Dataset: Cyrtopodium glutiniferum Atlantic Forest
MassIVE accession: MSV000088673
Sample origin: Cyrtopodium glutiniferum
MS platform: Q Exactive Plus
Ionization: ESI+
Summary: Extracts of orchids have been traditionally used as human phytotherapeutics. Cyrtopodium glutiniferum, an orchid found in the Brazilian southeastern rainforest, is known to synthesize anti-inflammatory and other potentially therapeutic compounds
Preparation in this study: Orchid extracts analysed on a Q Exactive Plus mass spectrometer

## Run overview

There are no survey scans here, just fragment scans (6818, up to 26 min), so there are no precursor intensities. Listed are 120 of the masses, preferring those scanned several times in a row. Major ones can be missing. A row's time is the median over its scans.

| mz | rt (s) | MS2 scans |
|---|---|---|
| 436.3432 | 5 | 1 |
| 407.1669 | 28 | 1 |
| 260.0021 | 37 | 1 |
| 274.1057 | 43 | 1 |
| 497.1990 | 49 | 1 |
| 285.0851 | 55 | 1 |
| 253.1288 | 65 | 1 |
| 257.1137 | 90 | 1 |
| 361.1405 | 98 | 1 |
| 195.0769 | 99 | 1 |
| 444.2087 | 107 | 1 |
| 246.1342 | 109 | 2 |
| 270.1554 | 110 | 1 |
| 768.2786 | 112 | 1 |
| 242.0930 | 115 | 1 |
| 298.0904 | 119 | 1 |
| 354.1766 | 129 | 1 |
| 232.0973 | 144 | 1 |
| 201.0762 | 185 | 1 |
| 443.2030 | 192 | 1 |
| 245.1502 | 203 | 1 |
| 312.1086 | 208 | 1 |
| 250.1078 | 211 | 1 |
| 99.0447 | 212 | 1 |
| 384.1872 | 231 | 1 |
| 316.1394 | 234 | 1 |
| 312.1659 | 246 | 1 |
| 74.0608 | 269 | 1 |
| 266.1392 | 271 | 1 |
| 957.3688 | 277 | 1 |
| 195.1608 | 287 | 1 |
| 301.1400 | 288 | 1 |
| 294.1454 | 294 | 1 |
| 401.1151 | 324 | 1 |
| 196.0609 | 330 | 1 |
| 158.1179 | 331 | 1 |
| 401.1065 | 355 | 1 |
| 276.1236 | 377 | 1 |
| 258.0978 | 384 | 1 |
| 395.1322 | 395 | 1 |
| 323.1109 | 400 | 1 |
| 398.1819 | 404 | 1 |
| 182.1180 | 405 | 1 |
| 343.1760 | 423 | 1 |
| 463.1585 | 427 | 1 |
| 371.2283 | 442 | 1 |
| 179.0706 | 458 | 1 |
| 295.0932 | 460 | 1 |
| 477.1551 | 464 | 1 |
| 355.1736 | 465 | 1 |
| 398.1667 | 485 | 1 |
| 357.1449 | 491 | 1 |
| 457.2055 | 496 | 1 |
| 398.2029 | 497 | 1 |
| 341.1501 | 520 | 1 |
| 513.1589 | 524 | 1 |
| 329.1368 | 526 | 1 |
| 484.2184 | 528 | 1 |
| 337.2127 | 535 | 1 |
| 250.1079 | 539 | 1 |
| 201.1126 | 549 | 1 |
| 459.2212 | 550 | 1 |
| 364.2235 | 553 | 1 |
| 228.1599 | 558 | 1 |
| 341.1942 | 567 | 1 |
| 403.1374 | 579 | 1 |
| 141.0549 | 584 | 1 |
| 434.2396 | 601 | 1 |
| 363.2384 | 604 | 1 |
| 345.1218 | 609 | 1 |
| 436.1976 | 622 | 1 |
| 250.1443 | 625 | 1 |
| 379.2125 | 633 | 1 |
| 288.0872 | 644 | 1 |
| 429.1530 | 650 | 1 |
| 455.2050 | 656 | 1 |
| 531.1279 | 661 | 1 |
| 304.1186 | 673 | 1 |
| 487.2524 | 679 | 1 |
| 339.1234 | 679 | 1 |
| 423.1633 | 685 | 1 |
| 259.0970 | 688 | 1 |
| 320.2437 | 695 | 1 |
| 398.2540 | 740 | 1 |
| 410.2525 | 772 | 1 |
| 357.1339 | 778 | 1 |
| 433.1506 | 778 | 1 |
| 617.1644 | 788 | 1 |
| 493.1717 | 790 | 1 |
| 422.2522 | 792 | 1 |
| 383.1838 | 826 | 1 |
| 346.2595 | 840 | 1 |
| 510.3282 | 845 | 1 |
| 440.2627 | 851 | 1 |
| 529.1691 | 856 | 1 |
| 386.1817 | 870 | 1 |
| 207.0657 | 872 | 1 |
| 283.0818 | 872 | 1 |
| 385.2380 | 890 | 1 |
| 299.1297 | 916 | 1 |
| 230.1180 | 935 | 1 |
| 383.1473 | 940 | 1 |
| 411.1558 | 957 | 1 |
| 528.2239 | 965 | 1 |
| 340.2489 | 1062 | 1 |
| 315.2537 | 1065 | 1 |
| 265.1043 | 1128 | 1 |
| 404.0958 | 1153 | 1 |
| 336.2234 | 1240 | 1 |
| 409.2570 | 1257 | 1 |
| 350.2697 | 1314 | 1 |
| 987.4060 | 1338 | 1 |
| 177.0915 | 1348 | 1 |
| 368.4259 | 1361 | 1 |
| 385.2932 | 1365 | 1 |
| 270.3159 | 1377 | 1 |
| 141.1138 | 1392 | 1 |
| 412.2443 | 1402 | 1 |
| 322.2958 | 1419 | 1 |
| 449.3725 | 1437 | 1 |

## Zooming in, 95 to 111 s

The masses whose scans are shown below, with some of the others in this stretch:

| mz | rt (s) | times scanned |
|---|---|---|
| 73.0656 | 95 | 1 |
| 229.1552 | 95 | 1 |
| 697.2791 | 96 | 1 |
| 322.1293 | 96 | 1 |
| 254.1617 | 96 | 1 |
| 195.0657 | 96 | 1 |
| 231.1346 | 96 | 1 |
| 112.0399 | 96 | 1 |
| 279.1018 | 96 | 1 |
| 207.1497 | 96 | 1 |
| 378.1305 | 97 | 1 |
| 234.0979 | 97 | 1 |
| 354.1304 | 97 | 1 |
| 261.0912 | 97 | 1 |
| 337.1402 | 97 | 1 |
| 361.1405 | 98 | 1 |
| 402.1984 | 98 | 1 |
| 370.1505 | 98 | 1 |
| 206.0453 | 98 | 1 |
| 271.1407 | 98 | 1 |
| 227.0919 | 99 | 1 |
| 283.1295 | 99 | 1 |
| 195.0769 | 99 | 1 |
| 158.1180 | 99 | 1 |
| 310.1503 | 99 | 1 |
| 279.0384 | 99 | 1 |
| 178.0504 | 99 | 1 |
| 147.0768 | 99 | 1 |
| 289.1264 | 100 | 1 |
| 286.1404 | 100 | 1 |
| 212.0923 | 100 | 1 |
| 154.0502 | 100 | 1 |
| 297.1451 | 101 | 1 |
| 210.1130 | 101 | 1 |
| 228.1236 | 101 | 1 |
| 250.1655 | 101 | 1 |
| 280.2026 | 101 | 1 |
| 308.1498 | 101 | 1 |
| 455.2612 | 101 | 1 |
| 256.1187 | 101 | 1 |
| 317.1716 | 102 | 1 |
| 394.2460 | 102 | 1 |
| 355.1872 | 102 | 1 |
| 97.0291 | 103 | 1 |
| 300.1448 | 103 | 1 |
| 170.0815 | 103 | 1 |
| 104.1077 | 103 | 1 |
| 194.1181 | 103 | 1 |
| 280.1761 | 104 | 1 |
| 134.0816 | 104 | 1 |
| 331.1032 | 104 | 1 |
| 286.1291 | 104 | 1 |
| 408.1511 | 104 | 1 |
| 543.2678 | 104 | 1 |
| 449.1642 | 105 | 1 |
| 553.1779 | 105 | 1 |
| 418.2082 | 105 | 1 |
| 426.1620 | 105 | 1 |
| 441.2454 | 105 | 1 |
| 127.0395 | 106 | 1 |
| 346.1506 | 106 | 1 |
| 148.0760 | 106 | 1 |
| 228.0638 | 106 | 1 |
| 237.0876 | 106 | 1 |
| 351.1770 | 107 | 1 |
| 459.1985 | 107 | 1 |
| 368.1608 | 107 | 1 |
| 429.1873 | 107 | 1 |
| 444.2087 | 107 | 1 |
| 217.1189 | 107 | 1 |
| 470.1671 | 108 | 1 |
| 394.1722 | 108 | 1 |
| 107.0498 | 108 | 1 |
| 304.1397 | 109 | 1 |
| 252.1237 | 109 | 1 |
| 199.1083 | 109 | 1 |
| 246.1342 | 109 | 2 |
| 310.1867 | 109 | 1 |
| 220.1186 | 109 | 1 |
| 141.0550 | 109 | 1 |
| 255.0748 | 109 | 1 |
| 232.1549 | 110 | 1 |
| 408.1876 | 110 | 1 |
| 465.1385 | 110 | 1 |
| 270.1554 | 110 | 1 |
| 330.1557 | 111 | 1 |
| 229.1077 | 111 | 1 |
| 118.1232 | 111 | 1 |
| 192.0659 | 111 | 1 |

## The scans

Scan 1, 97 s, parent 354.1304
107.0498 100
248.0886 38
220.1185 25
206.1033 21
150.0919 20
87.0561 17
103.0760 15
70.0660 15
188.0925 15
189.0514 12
Ion C15H20N3O7+, likely [M+H]+ of C15H19N3O7; structure open. This scan alone may not settle the call.
Peaks: m/z 70.0660 C4H8N+; m/z 87.0561 C3H7N2O+; m/z 103.0760 C5H11O2+; m/z 107.0498 C7H7O+; m/z 150.0919 C9H12NO+; m/z 188.0925 C8H14NO4+; m/z 189.0514 C6H9N2O5+; m/z 206.1033 C8H16NO5+; m/z 248.0886 C8H14N3O6+

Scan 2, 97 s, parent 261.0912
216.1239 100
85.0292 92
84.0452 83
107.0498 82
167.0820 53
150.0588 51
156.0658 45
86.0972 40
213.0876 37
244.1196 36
Ion C10H17N2O4S+, likely [M+H]+ of C10H16N2O4S; structure open. Likely class: Carboxylic acids and derivatives. This scan alone may not settle the call.
Peaks: m/z 84.0452 C4H6NO+; m/z 85.0292 C4H5O2+; m/z 86.0972 C5H12N+; m/z 107.0498 C7H7O+; m/z 150.0588 C5H12NO2S+; m/z 156.0658 C7H10NO3+; m/z 167.0820 C8H11N2O2+ loss of C2H6O2S; m/z 213.0876 C9H13N2O4+ loss of CH4S

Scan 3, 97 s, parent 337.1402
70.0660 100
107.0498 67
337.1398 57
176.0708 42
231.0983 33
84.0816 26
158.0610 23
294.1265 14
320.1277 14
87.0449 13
Tentative composition C16H21N2O6+. This scan alone may not settle the call.
Peaks: m/z 70.0660 C4H8N+; m/z 84.0816 C5H10N+; m/z 87.0449 C4H7O2+; m/z 107.0498 C7H7O+; m/z 158.0610 C10H8NO+; m/z 176.0708 C10H10NO2+; m/z 231.0983 C9H15N2O5+; m/z 337.1398 C16H21N2O6+ precursor

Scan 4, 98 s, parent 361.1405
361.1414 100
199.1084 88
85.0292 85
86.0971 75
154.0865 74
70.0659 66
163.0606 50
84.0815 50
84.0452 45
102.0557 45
Tentative composition C18H21N2O6+. This spectrum alone may not be enough to confirm it.
Peaks: m/z 70.0659 C4H8N+; m/z 84.0452 C4H6NO+; m/z 84.0815 C5H10N+; m/z 85.0292 C4H5O2+; m/z 86.0971 C5H12N+; m/z 102.0557 C4H8NO2+; m/z 154.0865 C8H12NO2+; m/z 163.0606 C6H11O5+; m/z 199.1084 C9H15N2O3+; m/z 361.1414 C18H21N2O6+ precursor

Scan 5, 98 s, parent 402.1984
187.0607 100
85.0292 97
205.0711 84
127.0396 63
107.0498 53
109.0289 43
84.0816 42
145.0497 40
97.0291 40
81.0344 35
By mass alone: 127.0396 C6H7O3+, 109.0289 C6H5O2+, 107.0498 C7H7O+, 97.0291 C5H5O2+, 85.0292 C4H5O2+, 84.0816 C5H10N+, 81.0344 C5H5O+.

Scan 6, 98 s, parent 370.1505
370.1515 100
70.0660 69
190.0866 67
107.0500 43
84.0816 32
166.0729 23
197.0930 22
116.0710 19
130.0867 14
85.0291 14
Tentative composition C17H24NO8+. Another ion of the same compound would help confirm this.
Peaks: m/z 70.0660 C4H8N+; m/z 84.0816 C5H10N+; m/z 85.0291 C4H5O2+; m/z 107.0500 C7H7O+; m/z 116.0710 C5H10NO2+; m/z 130.0867 C6H12NO2+; m/z 190.0866 C11H12NO2+; m/z 370.1515 C17H24NO8+ precursor

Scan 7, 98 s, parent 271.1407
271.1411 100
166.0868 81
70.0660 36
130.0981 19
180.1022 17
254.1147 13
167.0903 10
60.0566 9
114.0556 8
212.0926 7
Ion C11H19N4O4+, likely [M+H]+ of C11H18N4O4; structure open. Likely class: Carboxylic acids and derivatives.
Peaks: m/z 70.0660 C4H8N+; m/z 114.0556 C5H8NO2+; m/z 130.0981 C5H12N3O+; m/z 166.0868 C9H12NO2+; m/z 180.1022 C10H14NO2+ loss of CH5N3O2; m/z 212.0926 C10H14NO4+ loss of CH5N3; m/z 254.1147 C11H16N3O4+ loss of NH3; m/z 271.1411 C11H19N4O4+ precursor

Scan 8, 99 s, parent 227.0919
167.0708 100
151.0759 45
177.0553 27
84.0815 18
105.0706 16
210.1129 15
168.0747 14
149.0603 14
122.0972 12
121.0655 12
Precursor loses C2H4O2 to 167.0708. By mass alone: 122.0972 C8H12N+, 121.0655 C8H9O+, 105.0706 C8H9+, 84.0815 C5H10N+.

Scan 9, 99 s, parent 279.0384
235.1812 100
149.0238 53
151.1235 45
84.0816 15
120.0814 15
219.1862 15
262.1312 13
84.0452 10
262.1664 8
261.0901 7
By mass alone: 149.0238 C8H5O3+, 84.0816 C5H10N+, 84.0452 C4H6NO+.

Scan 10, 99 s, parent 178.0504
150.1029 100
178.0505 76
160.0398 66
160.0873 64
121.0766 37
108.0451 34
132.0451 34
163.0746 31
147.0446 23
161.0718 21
Ion C9H8NO3+, likely [M+H]+ of C9H7NO3; structure open.

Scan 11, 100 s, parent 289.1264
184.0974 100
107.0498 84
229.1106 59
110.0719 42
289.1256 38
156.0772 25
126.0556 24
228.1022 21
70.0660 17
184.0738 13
By mass alone: 156.0772 C6H10N3O2+, 126.0556 C6H8NO2+, 110.0719 C5H8N3+, 107.0498 C7H7O+.

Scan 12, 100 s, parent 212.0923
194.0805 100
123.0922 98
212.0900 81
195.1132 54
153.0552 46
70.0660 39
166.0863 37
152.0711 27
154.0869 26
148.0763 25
Precursor loses CH2O2 to 166.0863, C2H4O2 to 152.0711, CH2O2 + H2O to 148.0763. By mass alone: 154.0869 C8H12NO2+, 153.0552 C8H9O3+, 152.0711 C8H10NO2+.

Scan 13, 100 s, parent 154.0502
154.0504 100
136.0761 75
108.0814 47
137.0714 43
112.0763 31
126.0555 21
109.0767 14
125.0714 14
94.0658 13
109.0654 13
Ion C7H8NO3+, likely [M+H]+ of C7H7NO3; structure open.

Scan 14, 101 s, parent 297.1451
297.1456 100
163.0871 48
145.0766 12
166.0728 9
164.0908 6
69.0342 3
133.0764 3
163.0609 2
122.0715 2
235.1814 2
Ion C14H21N2O5+, likely [M+H]+ of C14H20N2O5; structure open. Likely class: Benzimidazoles.
Peaks: m/z 69.0342 C4H5O+; m/z 133.0764 C8H9N2+; m/z 145.0766 C9H9N2+; m/z 163.0609 C6H11O5+; m/z 163.0871 C9H11N2O+; m/z 166.0728 C5H12NO5+; m/z 297.1456 C14H21N2O5+ precursor
Ranked candidates for C14H20N2O5 [M+H]+: OCCc1nc2ccccc2n1CC(O)C(O)C(O)CO (in silico), p=17%; other, p=83%

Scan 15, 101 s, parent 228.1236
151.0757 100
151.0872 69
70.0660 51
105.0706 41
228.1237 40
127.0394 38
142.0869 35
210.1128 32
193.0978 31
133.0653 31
Ion C11H18NO4+, likely [M+H]+ of C11H17NO4; structure open.
Peaks: m/z 70.0660 C4H8N+; m/z 105.0706 C8H9+; m/z 127.0394 C6H7O3+; m/z 133.0653 C9H9O+; m/z 142.0869 C7H12NO2+ loss of C4H6O2; m/z 151.0757 C9H11O2+ loss of C2H7NO2; m/z 210.1128 C11H16NO3+ loss of H2O; m/z 228.1237 C11H18NO4+ precursor

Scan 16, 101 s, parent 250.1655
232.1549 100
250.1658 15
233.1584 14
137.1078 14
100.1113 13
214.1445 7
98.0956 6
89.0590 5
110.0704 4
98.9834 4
Precursor loses H2O to 232.1549. Tentative formulas, best first: C11H24NO5+, score 0.85. The first would be C11H23NO5 as [M+H]+. Assuming C11H24NO5+: fragment formulas: 232.1549 C11H22NO4+, 214.1445 C11H20NO3+. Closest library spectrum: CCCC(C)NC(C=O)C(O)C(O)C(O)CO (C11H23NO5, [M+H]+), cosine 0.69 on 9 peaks; too weak to name it.

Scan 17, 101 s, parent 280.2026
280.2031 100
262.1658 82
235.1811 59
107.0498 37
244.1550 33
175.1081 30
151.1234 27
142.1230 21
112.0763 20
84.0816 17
Precursor loses CH3NO to 235.1811. By mass alone: 151.1234 C9H15N2+, 142.1230 C8H16NO+, 112.0763 C6H10NO+, 107.0498 C7H7O+, 84.0816 C5H10N+.

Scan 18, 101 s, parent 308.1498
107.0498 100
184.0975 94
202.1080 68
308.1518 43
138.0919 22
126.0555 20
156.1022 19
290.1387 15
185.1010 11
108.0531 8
Ion C16H22NO5+, likely [M+H]+ of C16H21NO5; structure open.
Peaks: m/z 107.0498 C7H7O+; m/z 126.0555 C6H8NO2+; m/z 138.0919 C8H12NO+; m/z 156.1022 C8H14NO2+; m/z 184.0975 C9H14NO3+; m/z 202.1080 C9H16NO4+; m/z 308.1518 C16H22NO5+ precursor

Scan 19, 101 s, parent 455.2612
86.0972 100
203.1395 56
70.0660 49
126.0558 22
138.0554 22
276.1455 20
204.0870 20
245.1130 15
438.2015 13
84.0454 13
By mass alone: 138.0554 C7H8NO2+, 126.0558 C6H8NO2+, 86.0972 C5H12N+.

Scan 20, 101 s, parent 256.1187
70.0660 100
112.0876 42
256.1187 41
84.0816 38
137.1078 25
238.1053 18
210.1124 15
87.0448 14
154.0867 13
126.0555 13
Tentative composition C12H18NO5+.
Peaks: m/z 70.0660 C4H8N+; m/z 84.0816 C5H10N+; m/z 87.0448 C4H7O2+; m/z 126.0555 C6H8NO2+; m/z 154.0867 C8H12NO2+; m/z 256.1187 C12H18NO5+ precursor

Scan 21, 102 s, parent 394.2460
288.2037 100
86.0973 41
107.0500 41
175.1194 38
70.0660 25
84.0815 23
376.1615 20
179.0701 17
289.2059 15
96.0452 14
By mass alone: 107.0500 C7H7O+, 96.0452 C5H6NO+, 86.0973 C5H12N+, 84.0815 C5H10N+.

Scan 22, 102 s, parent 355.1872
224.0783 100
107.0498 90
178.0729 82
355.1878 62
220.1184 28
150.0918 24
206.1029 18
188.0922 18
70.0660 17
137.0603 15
By mass alone: 150.0918 C9H12NO+, 107.0498 C7H7O+.

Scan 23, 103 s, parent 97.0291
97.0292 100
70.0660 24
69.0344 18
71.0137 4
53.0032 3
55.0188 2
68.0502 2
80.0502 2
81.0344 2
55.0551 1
Precursor loses CO to 69.0344. By mass alone: 81.0344 C5H5O+.

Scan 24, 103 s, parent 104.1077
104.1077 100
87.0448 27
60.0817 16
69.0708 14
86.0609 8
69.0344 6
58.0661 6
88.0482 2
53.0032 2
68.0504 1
The ion is C5H14NO+.

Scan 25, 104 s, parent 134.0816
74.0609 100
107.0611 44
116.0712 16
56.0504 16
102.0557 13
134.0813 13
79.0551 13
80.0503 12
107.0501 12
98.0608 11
Ion C5H12NO3+, likely [M+H]+ of C5H11NO3; structure open.
Peaks: m/z 56.0504 C3H6N+ loss of C2H6O3; m/z 74.0609 C3H8NO+ loss of C2H4O2; m/z 80.0503 C5H6N+ loss of 3 H2O; m/z 98.0608 C5H8NO+ loss of 2 H2O; m/z 102.0557 C4H8NO2+ loss of CH4O; m/z 116.0712 C5H10NO2+ loss of H2O; m/z 134.0813 C5H12NO3+ precursor

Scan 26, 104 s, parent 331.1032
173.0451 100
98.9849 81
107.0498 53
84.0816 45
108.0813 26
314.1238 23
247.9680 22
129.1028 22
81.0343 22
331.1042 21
By mass alone: 173.0451 C7H9O5+, 129.1028 C6H13N2O+, 108.0813 C7H10N+, 107.0498 C7H7O+, 84.0816 C5H10N+, 81.0343 C5H5O+.

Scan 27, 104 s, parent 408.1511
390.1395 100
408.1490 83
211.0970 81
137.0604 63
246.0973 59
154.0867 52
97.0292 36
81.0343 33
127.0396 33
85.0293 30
By mass alone: 154.0867 C8H12NO2+, 137.0604 C8H9O2+, 127.0396 C6H7O3+, 97.0292 C5H5O2+, 85.0293 C4H5O2+, 81.0343 C5H5O+.

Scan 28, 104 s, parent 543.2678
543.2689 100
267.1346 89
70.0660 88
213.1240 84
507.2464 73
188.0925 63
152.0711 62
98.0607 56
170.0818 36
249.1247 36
By mass alone: 170.0818 C8H12NO3+, 152.0711 C8H10NO2+, 98.0607 C5H8NO+.

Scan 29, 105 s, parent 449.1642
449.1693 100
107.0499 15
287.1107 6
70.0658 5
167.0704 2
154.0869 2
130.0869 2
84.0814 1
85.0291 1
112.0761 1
Precursor loses C6H10O5 to 287.1107. By mass alone: 154.0869 C8H12NO2+, 130.0869 C6H12NO2+, 112.0761 C6H10NO+, 107.0499 C7H7O+, 85.0291 C4H5O2+, 84.0814 C5H10N+, 70.0658 C4H8N+.

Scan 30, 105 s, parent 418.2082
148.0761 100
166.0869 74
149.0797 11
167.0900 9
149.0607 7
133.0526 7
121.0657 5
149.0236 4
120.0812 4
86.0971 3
Tentative composition C19H32NO9+.
Peaks: m/z 121.0657 C8H9O+; m/z 148.0761 C9H10NO+; m/z 149.0607 C9H9O2+; m/z 166.0869 C9H12NO2+

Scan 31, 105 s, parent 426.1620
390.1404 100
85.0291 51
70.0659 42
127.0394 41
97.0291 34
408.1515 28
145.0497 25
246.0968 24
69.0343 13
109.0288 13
Tentative composition C16H28NO12+.
Peaks: m/z 69.0343 C4H5O+; m/z 85.0291 C4H5O2+; m/z 97.0291 C5H5O2+; m/z 109.0288 C6H5O2+; m/z 127.0394 C6H7O3+; m/z 145.0497 C6H9O4+; m/z 408.1515 C16H26NO11+ loss of H2O

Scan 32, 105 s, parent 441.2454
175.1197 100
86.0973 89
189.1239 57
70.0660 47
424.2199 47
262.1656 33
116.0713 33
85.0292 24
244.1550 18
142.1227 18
Precursor loses NH3 to 424.2199. By mass alone: 116.0713 C5H10NO2+, 86.0973 C5H12N+, 85.0292 C4H5O2+.

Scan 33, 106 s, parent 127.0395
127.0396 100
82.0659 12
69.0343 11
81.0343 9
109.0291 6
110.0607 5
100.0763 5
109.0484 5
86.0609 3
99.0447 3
The ion is C6H7O3+.
Peaks: m/z 69.0343 C4H5O+ loss of C2H2O2; m/z 81.0343 C5H5O+ loss of CH2O2; m/z 99.0447 C5H7O2+ loss of CO; m/z 109.0291 C6H5O2+ loss of H2O; m/z 127.0396 C6H7O3+ precursor

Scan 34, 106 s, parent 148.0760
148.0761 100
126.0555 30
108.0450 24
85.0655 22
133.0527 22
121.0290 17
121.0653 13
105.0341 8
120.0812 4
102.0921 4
The ion is C9H10NO+.
Peaks: m/z 105.0341 C7H5O+ loss of C2H5N; m/z 108.0450 C6H6NO+ loss of C3H4; m/z 120.0812 C8H10N+ loss of CO; m/z 121.0653 C8H9O+ loss of HCN; m/z 133.0527 C8H7NO+•; m/z 148.0761 C9H10NO+ precursor

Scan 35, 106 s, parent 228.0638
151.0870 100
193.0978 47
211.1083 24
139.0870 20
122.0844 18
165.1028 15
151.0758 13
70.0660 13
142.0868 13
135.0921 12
By mass alone: 151.0870 C8H11N2O+, 139.0870 C7H11N2O+, 70.0660 C4H8N+.

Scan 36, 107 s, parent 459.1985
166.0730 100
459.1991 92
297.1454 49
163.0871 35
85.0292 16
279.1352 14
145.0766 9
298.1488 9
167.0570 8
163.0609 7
Precursor loses C6H10O5 to 297.1454, C6H12O6 to 279.1352. Tentative formulas, best first: C21H27N6O6+, score 0.67. The first would be C21H26N6O6 as [M+H]+. Assuming C21H27N6O6+: peaks explained: 297.1454 C14H21N2O5+, 279.1352 C14H19N2O4+, 167.0570 C6H7N4O2+, 166.0730 C6H8N5O+, 163.0871 C9H11N2O+, 163.0609 C6H11O5+, 145.0766 C9H9N2+, 85.0292 C4H5O2+.

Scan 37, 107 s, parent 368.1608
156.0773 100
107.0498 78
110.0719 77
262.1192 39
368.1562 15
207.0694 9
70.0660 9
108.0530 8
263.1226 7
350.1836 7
By mass alone: 156.0773 C6H10N3O2+, 110.0719 C5H8N3+, 107.0498 C7H7O+. Tentative formulas, best first: C20H22N3O4+, score 0.31.

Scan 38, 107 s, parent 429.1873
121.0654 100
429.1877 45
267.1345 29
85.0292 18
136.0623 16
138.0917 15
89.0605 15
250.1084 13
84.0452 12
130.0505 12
Ion C19H29N2O9+, likely [M+H]+ of C19H28N2O9; structure open. This scan alone may not settle the call.
Peaks: m/z 84.0452 C4H6NO+; m/z 85.0292 C4H5O2+; m/z 89.0605 C4H9O2+; m/z 121.0654 C8H9O+; m/z 130.0505 C5H8NO3+; m/z 138.0917 C8H12NO+; m/z 250.1084 C13H16NO4+; m/z 267.1345 C13H19N2O4+; m/z 429.1877 C19H29N2O9+ precursor

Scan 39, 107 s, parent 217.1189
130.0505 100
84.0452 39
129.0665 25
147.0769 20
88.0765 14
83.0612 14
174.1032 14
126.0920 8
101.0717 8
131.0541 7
Tentatively butyrylglutamine, CCCC(=O)NC(CCC(N)=O)C(=O)O or a related isomer (C9H16N2O4, [M+H]+). Likely class: Carboxylic acids and derivatives.
Peaks: m/z 83.0612 C4H7N2+; m/z 84.0452 C4H6NO+; m/z 88.0765 C4H10NO+; m/z 101.0717 C4H9N2O+; m/z 126.0920 C7H12NO+ loss of C2H5NO3; m/z 129.0665 C5H9N2O2+ loss of C4H8O2; m/z 130.0505 C5H8NO3+ loss of C4H9NO; m/z 147.0769 C5H11N2O3+ loss of C4H6O
Ranked candidates for C9H16N2O4 [M+H]+: butyrylglutamine, CCCC(=O)NC(CCC(N)=O)C(=O)O, p=19%; other, p=81%

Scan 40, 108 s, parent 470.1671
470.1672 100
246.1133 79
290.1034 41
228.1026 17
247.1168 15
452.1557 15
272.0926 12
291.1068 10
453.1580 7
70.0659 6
Ion C21H28NO11+, likely [M+H]+ of C21H27NO11; structure open.
Peaks: m/z 70.0659 C4H8N+; m/z 228.1026 C14H14NO2+; m/z 246.1133 C14H16NO3+; m/z 272.0926 C15H14NO4+; m/z 290.1034 C15H16NO5+; m/z 470.1672 C21H28NO11+ precursor

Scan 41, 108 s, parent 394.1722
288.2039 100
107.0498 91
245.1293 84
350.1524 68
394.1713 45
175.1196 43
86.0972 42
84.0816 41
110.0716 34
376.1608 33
By mass alone: 110.0716 C5H8N3+, 107.0498 C7H7O+, 86.0972 C5H12N+, 84.0816 C5H10N+.

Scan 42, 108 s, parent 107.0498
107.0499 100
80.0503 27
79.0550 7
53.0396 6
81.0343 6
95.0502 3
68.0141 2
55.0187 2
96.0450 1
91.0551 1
The ion is C7H7O+.

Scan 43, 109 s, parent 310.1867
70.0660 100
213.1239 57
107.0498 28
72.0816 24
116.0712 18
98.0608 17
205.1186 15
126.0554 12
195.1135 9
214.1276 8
By mass alone: 116.0712 C5H10NO2+, 107.0498 C7H7O+, 98.0608 C5H8NO+, 72.0816 C4H10N+, 70.0660 C4H8N+.

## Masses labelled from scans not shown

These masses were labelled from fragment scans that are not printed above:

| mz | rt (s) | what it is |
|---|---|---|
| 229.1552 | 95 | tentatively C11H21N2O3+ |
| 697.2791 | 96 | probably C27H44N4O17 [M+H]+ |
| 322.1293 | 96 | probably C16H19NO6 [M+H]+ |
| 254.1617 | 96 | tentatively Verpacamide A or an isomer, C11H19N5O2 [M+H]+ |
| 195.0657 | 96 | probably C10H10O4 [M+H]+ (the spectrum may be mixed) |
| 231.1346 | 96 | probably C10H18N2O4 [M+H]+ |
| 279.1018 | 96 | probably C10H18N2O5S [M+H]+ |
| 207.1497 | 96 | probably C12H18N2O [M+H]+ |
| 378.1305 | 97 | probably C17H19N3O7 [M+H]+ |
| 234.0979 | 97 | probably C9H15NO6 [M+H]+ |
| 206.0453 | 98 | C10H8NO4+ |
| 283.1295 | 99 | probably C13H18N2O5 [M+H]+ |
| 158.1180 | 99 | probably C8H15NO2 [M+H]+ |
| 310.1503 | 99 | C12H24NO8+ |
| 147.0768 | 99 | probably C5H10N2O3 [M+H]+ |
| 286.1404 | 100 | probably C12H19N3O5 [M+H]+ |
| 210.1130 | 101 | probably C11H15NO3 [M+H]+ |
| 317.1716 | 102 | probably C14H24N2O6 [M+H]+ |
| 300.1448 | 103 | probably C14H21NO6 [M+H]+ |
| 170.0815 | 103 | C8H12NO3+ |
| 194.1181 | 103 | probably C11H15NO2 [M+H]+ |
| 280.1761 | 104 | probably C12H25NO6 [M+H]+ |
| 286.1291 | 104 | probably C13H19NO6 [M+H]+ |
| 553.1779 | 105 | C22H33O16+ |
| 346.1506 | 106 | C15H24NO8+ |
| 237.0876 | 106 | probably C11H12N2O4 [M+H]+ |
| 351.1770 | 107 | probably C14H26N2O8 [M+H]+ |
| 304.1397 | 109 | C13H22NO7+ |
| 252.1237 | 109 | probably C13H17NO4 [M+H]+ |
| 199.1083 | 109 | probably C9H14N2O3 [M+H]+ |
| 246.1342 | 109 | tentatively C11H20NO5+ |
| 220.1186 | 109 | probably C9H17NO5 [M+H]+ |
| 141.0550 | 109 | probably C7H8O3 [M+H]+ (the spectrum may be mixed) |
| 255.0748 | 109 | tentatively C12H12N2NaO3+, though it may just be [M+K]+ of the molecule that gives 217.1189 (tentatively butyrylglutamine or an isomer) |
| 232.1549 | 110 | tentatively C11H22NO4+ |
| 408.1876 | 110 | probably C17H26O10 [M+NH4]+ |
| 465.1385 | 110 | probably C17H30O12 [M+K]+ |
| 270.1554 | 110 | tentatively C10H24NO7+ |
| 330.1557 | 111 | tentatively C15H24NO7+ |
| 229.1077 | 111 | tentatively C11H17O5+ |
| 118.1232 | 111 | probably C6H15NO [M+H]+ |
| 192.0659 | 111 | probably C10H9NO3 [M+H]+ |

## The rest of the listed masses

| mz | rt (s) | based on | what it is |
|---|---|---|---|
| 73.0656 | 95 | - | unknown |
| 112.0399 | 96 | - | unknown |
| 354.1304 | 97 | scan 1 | probably C15H19N3O7 [M+H]+ |
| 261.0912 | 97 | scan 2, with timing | probably [M+H-H2O]+ of the molecule that gives 279.1018 (C10H18N2O5S) |
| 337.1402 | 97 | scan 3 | tentatively C16H21N2O6+ |
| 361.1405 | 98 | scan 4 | tentatively C18H21N2O6+ |
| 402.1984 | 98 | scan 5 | unknown |
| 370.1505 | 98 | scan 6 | tentatively C17H24NO8+ |
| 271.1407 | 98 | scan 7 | probably C11H18N4O4 [M+H]+ |
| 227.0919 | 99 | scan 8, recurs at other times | unknown (perhaps background, or a peak's tail) |
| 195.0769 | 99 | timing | probably [M+NH4]+ of the molecule that gives 178.0504 (C9H7NO3) |
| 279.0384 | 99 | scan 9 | unknown |
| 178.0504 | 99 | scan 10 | probably C9H7NO3 [M+H]+ |
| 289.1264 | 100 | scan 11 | unknown |
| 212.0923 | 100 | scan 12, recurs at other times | unknown (perhaps background, or a peak's tail) |
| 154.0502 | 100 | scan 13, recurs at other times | probably C7H7NO3 [M+H]+ (perhaps background, or a peak's tail) |
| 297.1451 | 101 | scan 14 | probably C14H20N2O5 [M+H]+ |
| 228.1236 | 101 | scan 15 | probably C11H17NO4 [M+H]+ |
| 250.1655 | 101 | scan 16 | unknown |
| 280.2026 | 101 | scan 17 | unknown |
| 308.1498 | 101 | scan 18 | probably C16H21NO5 [M+H]+ |
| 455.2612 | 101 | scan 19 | unknown |
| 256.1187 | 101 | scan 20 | tentatively C12H18NO5+ |
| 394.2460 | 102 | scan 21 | unknown |
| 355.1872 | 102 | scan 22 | unknown |
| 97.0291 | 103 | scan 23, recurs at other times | unknown (perhaps background, or a peak's tail) |
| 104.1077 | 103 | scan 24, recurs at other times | probably C5H14NO+ (perhaps background, or a peak's tail) |
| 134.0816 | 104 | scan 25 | probably C5H11NO3 [M+H]+ |
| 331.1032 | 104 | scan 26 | unknown |
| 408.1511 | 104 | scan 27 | unknown |
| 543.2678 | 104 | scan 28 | unknown |
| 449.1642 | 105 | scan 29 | unknown |
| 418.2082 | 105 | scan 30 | tentatively C19H32NO9+ |
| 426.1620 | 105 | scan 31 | tentatively C16H28NO12+ |
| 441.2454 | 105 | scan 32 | unknown |
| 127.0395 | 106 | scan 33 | C6H7O3+ |
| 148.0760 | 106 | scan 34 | C9H10NO+ |
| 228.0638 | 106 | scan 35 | unknown |
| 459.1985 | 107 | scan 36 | unknown |
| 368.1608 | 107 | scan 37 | unknown |
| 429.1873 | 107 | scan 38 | probably C19H28N2O9 [M+H]+ |
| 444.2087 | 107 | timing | probably [M+NH4]+ of the molecule that gives 465.1385 (C17H30O12) |
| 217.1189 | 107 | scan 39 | tentatively butyrylglutamine or an isomer, C9H16N2O4 [M+H]+ |
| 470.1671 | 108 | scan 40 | probably C21H27NO11 [M+H]+ |
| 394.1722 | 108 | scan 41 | unknown |
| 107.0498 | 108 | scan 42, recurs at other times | probably C7H7O+ (perhaps background, or a peak's tail) |
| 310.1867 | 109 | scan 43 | unknown |

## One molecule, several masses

- At 96 s, 2 masses probably come from one molecule, C10H18N2O5S: 279.1018 [M+H]+ and 261.0912 [M+H-H2O]+.
- At 99 s, 2 masses probably come from one molecule, C9H7NO3: 178.0504 [M+H]+ and 195.0769 [M+NH4]+.
- At 110 s, 2 masses probably come from one molecule, C17H30O12: 465.1385 [M+K]+ and 444.2087 [M+NH4]+.